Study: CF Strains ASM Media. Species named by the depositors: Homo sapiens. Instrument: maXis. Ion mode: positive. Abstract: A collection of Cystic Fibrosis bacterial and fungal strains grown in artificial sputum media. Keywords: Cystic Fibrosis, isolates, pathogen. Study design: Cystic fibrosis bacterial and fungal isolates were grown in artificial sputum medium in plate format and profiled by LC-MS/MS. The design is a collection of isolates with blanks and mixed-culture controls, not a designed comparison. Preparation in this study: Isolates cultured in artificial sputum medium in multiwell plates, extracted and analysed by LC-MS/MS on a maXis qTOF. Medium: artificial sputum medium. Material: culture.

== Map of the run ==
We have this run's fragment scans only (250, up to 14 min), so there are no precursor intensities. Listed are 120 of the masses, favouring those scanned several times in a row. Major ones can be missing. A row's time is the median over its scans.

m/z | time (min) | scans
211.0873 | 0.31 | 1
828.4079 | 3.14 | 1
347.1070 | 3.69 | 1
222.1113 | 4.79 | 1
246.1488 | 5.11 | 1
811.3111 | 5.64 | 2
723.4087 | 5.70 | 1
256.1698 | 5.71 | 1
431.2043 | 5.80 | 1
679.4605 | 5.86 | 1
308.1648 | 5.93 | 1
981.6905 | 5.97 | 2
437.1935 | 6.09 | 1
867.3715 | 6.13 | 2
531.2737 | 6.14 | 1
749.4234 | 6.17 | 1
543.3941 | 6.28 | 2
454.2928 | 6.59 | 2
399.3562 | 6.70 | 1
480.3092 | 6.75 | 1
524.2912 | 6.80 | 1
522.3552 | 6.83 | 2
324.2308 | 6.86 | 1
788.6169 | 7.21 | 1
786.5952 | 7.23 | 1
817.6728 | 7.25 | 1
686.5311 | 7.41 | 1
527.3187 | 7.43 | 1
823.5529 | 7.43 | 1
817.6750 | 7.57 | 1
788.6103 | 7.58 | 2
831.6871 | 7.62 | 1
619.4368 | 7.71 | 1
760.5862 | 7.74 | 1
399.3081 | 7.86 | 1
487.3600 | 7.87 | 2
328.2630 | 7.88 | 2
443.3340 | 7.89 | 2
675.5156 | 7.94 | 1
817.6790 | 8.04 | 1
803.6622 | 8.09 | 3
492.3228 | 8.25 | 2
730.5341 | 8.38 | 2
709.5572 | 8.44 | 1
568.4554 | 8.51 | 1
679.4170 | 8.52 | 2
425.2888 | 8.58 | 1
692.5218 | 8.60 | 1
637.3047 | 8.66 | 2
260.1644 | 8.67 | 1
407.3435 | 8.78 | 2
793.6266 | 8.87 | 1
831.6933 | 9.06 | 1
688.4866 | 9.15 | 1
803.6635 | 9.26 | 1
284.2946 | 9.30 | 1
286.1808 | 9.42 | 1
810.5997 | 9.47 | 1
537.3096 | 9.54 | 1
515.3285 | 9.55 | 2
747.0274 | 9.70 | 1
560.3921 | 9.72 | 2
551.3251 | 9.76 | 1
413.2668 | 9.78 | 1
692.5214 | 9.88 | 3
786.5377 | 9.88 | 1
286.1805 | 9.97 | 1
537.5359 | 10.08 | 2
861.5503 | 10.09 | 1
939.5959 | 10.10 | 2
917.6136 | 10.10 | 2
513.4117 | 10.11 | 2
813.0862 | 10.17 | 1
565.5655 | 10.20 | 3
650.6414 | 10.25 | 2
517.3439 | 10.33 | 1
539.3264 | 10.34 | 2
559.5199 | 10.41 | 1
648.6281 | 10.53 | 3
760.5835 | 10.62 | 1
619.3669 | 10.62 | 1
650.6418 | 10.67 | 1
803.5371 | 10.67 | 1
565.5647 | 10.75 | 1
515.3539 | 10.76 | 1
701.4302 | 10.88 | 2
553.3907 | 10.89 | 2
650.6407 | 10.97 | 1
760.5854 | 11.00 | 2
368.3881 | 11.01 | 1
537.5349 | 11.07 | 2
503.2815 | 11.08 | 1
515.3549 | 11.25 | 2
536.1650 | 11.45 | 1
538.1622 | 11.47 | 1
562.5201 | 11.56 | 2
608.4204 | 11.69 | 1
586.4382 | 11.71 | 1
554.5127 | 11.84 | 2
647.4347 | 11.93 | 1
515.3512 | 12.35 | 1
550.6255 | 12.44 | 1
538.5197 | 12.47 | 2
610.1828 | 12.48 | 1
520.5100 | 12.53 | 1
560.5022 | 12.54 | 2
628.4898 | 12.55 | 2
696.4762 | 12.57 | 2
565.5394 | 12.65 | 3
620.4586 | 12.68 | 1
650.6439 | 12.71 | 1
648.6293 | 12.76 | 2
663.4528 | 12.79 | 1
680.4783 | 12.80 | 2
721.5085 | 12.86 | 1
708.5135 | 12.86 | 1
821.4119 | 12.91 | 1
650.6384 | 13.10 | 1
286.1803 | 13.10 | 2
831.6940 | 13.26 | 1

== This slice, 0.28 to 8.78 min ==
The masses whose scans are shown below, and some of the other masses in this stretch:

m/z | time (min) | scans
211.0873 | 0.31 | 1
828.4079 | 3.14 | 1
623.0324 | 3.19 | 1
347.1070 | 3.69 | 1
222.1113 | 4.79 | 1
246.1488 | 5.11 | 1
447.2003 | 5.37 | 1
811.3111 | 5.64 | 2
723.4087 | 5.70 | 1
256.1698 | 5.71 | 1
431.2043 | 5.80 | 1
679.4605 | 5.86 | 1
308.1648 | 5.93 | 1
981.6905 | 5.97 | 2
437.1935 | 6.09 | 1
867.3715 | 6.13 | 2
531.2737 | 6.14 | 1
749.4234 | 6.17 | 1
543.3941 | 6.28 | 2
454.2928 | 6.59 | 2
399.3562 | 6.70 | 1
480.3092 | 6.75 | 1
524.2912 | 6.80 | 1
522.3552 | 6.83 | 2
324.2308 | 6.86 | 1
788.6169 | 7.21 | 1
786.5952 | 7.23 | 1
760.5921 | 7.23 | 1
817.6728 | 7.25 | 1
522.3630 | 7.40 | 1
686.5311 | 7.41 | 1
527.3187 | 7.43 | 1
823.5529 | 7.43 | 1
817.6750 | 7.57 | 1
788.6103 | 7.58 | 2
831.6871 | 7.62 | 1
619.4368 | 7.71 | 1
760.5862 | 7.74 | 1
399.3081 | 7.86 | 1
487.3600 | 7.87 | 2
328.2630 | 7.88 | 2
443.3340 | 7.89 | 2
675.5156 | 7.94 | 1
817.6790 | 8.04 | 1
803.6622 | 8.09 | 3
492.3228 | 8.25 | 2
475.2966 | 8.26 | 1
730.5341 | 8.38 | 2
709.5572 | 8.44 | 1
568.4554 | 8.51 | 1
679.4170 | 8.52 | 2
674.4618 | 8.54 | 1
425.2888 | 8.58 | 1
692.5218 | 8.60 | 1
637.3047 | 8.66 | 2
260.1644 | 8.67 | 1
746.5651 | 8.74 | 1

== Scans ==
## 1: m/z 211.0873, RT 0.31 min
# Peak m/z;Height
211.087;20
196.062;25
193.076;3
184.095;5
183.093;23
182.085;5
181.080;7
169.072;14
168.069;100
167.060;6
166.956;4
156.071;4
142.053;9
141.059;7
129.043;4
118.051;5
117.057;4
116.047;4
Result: Putatively Pyocyanin (C13H10N2O, [M+H]+): Cn1c2cccc(=O)c-2nc2ccccc21 Ambiguous: 2-Methoxyphenazine (COc1ccc2nc3ccccc3nc2c1) fits too. (Organoheterocyclic compounds > Diazanaphthalenes).
Peak formulas, by exact mass:
- m/z 211.087 C13H11N2O+ precursor
- m/z 193.076 C13H9N2+ loss of H2O
- m/z 183.093 C12H11N2+ loss of CO
- m/z 167.060 C11H7N2+ loss of C2H4O

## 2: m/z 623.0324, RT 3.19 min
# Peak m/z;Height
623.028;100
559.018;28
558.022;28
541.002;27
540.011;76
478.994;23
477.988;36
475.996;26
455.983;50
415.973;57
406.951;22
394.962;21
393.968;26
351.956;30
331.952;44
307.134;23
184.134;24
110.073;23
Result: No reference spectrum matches. No formula scored well. Losses from the precursor: CH2O2 + H2O to 559.018.

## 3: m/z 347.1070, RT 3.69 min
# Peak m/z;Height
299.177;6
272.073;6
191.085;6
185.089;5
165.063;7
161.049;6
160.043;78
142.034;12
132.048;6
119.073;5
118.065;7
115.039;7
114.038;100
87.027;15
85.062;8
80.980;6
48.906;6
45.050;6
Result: Ion formula probably C17H19N2O4S+. Estimated probability 0.52.
Peak formulas, by exact mass:
- m/z 272.073 C15H14NO2S+ loss of C2H5NO2
- m/z 160.043 C6H10NO2S+
- m/z 132.048 C5H10NOS+
- m/z 118.065 C8H8N+
- m/z 114.038 C5H8NS+
- m/z 87.027 C4H7S+
- m/z 80.980 C4HS+

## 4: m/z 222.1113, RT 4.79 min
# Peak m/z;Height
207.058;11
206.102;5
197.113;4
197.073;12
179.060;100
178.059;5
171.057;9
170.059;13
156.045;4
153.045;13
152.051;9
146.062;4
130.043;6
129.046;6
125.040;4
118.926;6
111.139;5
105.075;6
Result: Probably not a sample metabolite as such: calcium adduct ion, CaC6H20N3O3+. Estimated probability 0.55.

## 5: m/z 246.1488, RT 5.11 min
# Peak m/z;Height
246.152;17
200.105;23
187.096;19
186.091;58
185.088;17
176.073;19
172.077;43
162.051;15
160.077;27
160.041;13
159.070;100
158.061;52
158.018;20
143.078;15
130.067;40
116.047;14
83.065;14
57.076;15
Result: Ion C15H20NO2+, likely [M+H]+ of C15H19NO2; structure open. Much of the strong signal is not assigned to this ion.

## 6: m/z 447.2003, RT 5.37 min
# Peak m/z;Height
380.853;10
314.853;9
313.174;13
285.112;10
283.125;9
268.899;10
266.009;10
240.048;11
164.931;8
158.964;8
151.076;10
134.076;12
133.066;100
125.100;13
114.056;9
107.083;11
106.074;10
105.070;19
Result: Ion formula probably C24H31O8+. Estimated probability 0.66.
Peak formulas, by exact mass:
- m/z 285.112 C17H17O4+
- m/z 151.076 C9H11O2+
- m/z 133.066 C9H9O+
- m/z 105.070 C8H9+

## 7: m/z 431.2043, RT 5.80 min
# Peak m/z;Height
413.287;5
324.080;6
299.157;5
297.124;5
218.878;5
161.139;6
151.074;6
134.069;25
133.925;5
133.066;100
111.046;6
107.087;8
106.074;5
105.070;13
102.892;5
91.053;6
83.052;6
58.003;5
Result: Ion formula C24H31O7+; adduct and structure open. A better scan would help confirm this. Estimated probability 0.90.
Peak formulas, by exact mass:
- m/z 151.074 C9H11O2+
- m/z 133.066 C9H9O+
- m/z 105.070 C8H9+

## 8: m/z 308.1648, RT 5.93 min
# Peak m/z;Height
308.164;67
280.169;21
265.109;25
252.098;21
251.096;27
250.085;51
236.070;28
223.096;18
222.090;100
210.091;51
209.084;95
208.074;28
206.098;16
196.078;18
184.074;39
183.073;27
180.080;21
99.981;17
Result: Level 4: C20H21NO2 | [M+H]+.
Peak formulas, by exact mass:
- m/z 308.164 C20H22NO2+ precursor
- m/z 280.169 C19H22NO+ loss of CO
- m/z 250.085 C16H12NO2+ loss of C4H10
- m/z 236.070 C15H10NO2+ loss of C5H12
- m/z 222.090 C15H12NO+ loss of C5H10O
- m/z 210.091 C14H12NO+ loss of C6H10O
- m/z 208.074 C14H10NO+
- m/z 206.098 C15H12N+
- m/z 180.080 C13H10N+

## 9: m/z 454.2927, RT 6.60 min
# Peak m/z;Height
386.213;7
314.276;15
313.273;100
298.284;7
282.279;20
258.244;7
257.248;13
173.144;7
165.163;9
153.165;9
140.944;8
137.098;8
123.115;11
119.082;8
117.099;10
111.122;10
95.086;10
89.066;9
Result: Fragments are those of a lysophosphatidylethanolamine. Mass fits LPE 16:0, C21H44NO7P, as [M+H]+.
Peak formulas, by exact mass:
- m/z 313.273 C19H37O3+
- m/z 282.279 C18H36NO+
- m/z 258.244 C15H32NO2+
- m/z 257.248 C16H33O2+
- m/z 165.163 C12H21+
- m/z 95.086 C7H11+

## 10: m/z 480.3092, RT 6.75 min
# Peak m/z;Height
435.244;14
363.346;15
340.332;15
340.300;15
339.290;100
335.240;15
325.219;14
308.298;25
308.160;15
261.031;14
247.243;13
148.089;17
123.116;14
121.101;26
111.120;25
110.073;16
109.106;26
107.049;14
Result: Lipid: LPE 18:1 (C23H46NO7P, [M+H]+).
Peak formulas, by exact mass:
- m/z 339.290 C21H39O3+
- m/z 308.160 C13H27NO5P+
- m/z 247.243 C18H31+
- m/z 123.116 C9H15+
- m/z 121.101 C9H13+
- m/z 107.049 C7H7O+

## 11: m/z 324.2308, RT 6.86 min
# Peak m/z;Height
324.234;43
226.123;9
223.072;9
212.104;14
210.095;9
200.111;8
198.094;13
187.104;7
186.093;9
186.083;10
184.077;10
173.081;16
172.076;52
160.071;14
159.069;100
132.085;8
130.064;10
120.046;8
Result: Ion formula probably C22H30NO+. Estimated probability 0.57.
Peak formulas, by exact mass:
- m/z 324.234 C22H30NO+ precursor
- m/z 226.123 C15H16NO+ loss of C7H14
- m/z 186.093 C12H12NO+
- m/z 184.077 C12H10NO+
- m/z 172.076 C11H10NO+
- m/z 130.064 C9H8N+
- m/z 120.046 C7H6NO+

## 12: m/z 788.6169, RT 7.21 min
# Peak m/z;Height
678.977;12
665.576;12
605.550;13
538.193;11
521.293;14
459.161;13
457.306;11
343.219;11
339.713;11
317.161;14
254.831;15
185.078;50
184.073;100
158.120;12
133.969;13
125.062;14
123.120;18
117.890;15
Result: Level 3: PC 36:1 | C44H86NO8P | [M+H]+.
Peak formulas, by exact mass:
- m/z 605.550 C39H73O4+
- m/z 457.306 C25H46O5P+
- m/z 184.073 C5H15NO4P+

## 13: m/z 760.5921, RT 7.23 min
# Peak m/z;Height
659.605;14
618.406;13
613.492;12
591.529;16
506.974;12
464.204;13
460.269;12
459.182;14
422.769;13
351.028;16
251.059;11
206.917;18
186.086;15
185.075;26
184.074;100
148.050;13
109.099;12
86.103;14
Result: Ion formula probably C42H83NO8P+. A better scan would help confirm this.

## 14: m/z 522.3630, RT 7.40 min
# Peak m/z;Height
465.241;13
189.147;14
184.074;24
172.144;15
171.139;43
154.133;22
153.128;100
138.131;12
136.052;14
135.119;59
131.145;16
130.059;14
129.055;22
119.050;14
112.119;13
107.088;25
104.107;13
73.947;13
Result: Ion formula C26H52NO9+; adduct and structure open.

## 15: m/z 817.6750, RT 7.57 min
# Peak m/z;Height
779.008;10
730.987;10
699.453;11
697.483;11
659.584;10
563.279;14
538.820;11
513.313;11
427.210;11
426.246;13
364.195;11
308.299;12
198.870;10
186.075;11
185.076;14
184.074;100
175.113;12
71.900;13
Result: Ion formula probably C46H94N2O7P+. A better scan would help confirm this.

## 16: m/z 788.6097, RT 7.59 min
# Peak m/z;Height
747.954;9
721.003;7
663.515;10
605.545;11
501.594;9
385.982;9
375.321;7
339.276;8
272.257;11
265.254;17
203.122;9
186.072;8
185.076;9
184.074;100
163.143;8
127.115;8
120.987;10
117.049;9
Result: Ion formula C44H87NO8P+; adduct and structure open. A better scan would help confirm this. Estimated probability 0.92.
Peak formulas, by exact mass:
- m/z 272.257 C16H34NO2+
- m/z 265.254 C18H33O+
- m/z 184.074 C5H15NO4P+

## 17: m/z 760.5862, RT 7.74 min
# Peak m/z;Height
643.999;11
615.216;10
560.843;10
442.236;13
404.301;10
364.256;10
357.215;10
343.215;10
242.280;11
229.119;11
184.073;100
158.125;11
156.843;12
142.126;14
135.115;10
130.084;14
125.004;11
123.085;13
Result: Fragments are those of a phosphatidylcholine. Mass fits PC 34:1, C42H82NO8P, as [M+H]+. Sum composition; the individual chains are not resolved.
Peak formulas, by exact mass:
- m/z 229.119 C8H22O5P+
- m/z 184.073 C5H15NO4P+

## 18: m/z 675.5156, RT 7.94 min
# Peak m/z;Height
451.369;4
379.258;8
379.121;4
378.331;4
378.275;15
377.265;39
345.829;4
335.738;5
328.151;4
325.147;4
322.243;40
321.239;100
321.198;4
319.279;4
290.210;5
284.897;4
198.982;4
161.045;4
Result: Ion formula probably C39H72NaO7+. Estimated probability 0.50.
Peak formulas, by exact mass:
- m/z 377.265 C21H38NaO4+
- m/z 321.239 C18H34NaO3+
- m/z 161.045 C6H9O5+

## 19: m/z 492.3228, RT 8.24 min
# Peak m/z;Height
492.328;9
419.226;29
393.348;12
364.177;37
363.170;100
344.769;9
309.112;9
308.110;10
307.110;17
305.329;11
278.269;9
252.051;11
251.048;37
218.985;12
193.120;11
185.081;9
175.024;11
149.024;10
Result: Ion formula probably C30H42N3O3+. A better scan would help confirm this. Estimated probability 0.75.
Peak formulas, by exact mass:
- m/z 492.328 C30H42N3O3+ precursor
- m/z 363.170 C22H23N2O3+
- m/z 307.110 C18H15N2O3+
- m/z 149.024 C8H5O3+

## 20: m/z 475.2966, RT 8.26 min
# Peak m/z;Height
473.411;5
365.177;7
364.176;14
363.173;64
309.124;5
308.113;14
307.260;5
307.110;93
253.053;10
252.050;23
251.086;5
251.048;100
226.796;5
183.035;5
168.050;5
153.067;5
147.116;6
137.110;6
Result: Tentatively bis(2,4-ditert-butylphenyl) hydrogen phosphate, CC(C)(C)c1ccc(OP(=O)(O)Oc2ccc(C(C)(C)C)cc2C(C)(C)C)c(C(C)(C)C)c1 (C28H43O4P, [M+H]+). Estimated probability 0.66. Likely class: Organic phosphoric acids and derivatives.
Peak formulas, by exact mass:
- m/z 363.173 C20H28O4P+
- m/z 309.124 C16H22O4P+
- m/z 307.110 C16H20O4P+
- m/z 153.067 C5H14O3P+
- m/z 147.116 C11H15+
Chance of each structure for C28H43O4P [M+H]+:
- 0.66 bis(2,4-ditert-butylphenyl) hydrogen phosphate, CC(C)(C)c1ccc(OP(=O)(O)Oc2ccc(C(C)(C)C)cc2C(C)(C)C)c(C(C)(C)C)c1
- 0.34 something else

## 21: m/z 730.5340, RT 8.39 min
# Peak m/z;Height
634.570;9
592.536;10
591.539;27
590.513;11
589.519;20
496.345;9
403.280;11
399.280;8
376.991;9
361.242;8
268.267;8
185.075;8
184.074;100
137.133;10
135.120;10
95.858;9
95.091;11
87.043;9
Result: Ion formula probably C40H77NO8P+. Estimated probability 0.57.
Peak formulas, by exact mass:
- m/z 591.539 C38H71O4+
- m/z 590.513 C37H68NO4+
- m/z 589.519 C38H69O4+
- m/z 184.074 C5H15NO4P+
- m/z 137.133 C10H17+

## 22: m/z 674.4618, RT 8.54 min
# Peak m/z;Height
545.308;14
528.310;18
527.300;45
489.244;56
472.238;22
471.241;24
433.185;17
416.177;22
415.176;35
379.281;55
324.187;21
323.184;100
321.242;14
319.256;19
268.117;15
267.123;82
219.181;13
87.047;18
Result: Ion formula probably C39H64NO8+. Another ion of the same compound would help confirm this. Estimated probability 0.66.
Peak formulas, by exact mass:
- m/z 545.308 C31H45O8+
- m/z 433.185 C23H29O8+
- m/z 379.281 C23H39O4+
- m/z 323.184 C18H27O5+
- m/z 321.242 C20H33O3+
- m/z 268.117 C13H18NO5+
- m/z 267.123 C14H19O5+

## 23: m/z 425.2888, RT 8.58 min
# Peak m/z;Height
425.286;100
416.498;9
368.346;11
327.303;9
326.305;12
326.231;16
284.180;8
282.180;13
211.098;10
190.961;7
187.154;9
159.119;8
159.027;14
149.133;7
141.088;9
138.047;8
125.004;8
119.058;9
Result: Ion formula probably C22H42NaO6+. Another ion of the same compound would help confirm this.

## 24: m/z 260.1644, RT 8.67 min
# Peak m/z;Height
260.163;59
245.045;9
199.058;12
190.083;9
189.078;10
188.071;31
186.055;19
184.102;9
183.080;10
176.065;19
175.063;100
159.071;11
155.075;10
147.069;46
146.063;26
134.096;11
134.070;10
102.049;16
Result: Ion C16H22NO2+, likely [M+H]+ of C16H21NO2; structure open. Estimated probability 0.92. Likely class: Quinolines and derivatives. A better scan would help confirm this.
Peak formulas, by exact mass:
- m/z 260.163 C16H22NO2+ precursor
- m/z 188.071 C11H10NO2+ loss of C5H12
- m/z 183.080 C13H11O+
- m/z 134.096 C9H12N+
Chance of each structure for C16H21NO2 [M+H]+:
- 0.39 2-heptyl-3-hydroxy-4(1H)-Quinolone, CCCCCCCc1nc2ccccc2c(O)c1O
- 0.61 something else

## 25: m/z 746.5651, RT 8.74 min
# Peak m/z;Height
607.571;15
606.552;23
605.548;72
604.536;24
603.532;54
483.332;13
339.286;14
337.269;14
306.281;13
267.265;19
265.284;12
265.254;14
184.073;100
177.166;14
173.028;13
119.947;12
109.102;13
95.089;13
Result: Ion formula probably C41H81NO8P+. Estimated probability 0.74.
Peak formulas, by exact mass:
- m/z 607.571 C39H75O4+
- m/z 605.548 C39H73O4+
- m/z 603.532 C39H71O4+
- m/z 306.281 C20H36NO+
- m/z 265.254 C18H33O+
- m/z 184.073 C5H15NO4P+
- m/z 109.102 C8H13+

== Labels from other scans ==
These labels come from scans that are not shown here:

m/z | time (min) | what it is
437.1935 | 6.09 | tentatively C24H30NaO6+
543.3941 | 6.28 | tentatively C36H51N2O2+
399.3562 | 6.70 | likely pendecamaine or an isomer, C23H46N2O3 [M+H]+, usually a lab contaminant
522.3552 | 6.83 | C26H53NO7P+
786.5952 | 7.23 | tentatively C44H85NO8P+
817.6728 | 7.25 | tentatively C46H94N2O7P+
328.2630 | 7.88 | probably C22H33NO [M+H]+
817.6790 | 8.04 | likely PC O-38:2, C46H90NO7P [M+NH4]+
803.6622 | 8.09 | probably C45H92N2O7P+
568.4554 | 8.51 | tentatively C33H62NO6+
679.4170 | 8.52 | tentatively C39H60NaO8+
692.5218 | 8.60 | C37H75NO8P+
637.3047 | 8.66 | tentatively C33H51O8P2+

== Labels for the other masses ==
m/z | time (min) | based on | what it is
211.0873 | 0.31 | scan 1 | putatively Pyocyanin or an isomer, C13H10N2O [M+H]+
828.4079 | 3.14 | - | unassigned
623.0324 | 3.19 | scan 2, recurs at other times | unassigned (perhaps background, or a peak's tail)
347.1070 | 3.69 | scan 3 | tentatively C17H19N2O4S+
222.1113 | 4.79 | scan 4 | probably a calcium adduct ion
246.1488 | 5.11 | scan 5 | probably C15H19NO2 [M+H]+ (the spectrum may be mixed)
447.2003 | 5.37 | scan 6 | tentatively C24H31O8+
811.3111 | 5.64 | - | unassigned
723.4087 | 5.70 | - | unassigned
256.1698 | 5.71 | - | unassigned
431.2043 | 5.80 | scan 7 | probably C24H31O7+
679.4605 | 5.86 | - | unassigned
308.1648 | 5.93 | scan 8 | probably C20H21NO2 [M+H]+
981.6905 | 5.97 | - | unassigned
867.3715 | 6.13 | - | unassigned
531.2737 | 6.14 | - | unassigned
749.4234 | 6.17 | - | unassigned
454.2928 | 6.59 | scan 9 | LPE 16:0, C21H44NO7P [M+H]+
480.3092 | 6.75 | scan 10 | LPE 18:1, C23H46NO7P [M+H]+
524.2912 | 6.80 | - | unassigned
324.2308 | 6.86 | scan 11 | tentatively C22H30NO+
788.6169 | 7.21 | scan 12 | PC 36:1, C44H86NO8P [M+H]+
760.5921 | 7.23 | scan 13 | tentatively C42H83NO8P+
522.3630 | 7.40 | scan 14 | probably C26H52NO9+
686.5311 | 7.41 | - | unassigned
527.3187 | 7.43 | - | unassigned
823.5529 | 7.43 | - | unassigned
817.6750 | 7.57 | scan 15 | tentatively C46H94N2O7P+
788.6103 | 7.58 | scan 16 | probably C44H87NO8P+
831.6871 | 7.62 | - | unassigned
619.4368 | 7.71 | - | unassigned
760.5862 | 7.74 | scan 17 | PC 34:1, C42H82NO8P [M+H]+
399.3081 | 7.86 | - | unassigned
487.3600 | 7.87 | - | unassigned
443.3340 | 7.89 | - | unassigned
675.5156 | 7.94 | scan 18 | tentatively C39H72NaO7+
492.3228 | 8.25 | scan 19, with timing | tentatively C30H42N3O3+, though it may just be [M+NH4]+ of the molecule that gives 475.2966 (C28H43O4P), usually a lab contaminant
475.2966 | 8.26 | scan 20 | tentatively bis(2,4-ditert-butylphenyl) hydrogen phosphate, C28H43O4P [M+H]+, usually a lab contaminant
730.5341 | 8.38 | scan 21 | tentatively C40H77NO8P+
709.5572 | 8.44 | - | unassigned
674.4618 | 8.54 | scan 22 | tentatively C39H64NO8+
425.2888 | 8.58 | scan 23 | tentatively C22H42NaO6+
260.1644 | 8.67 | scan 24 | probably C16H21NO2 [M+H]+
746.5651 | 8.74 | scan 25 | tentatively C41H81NO8P+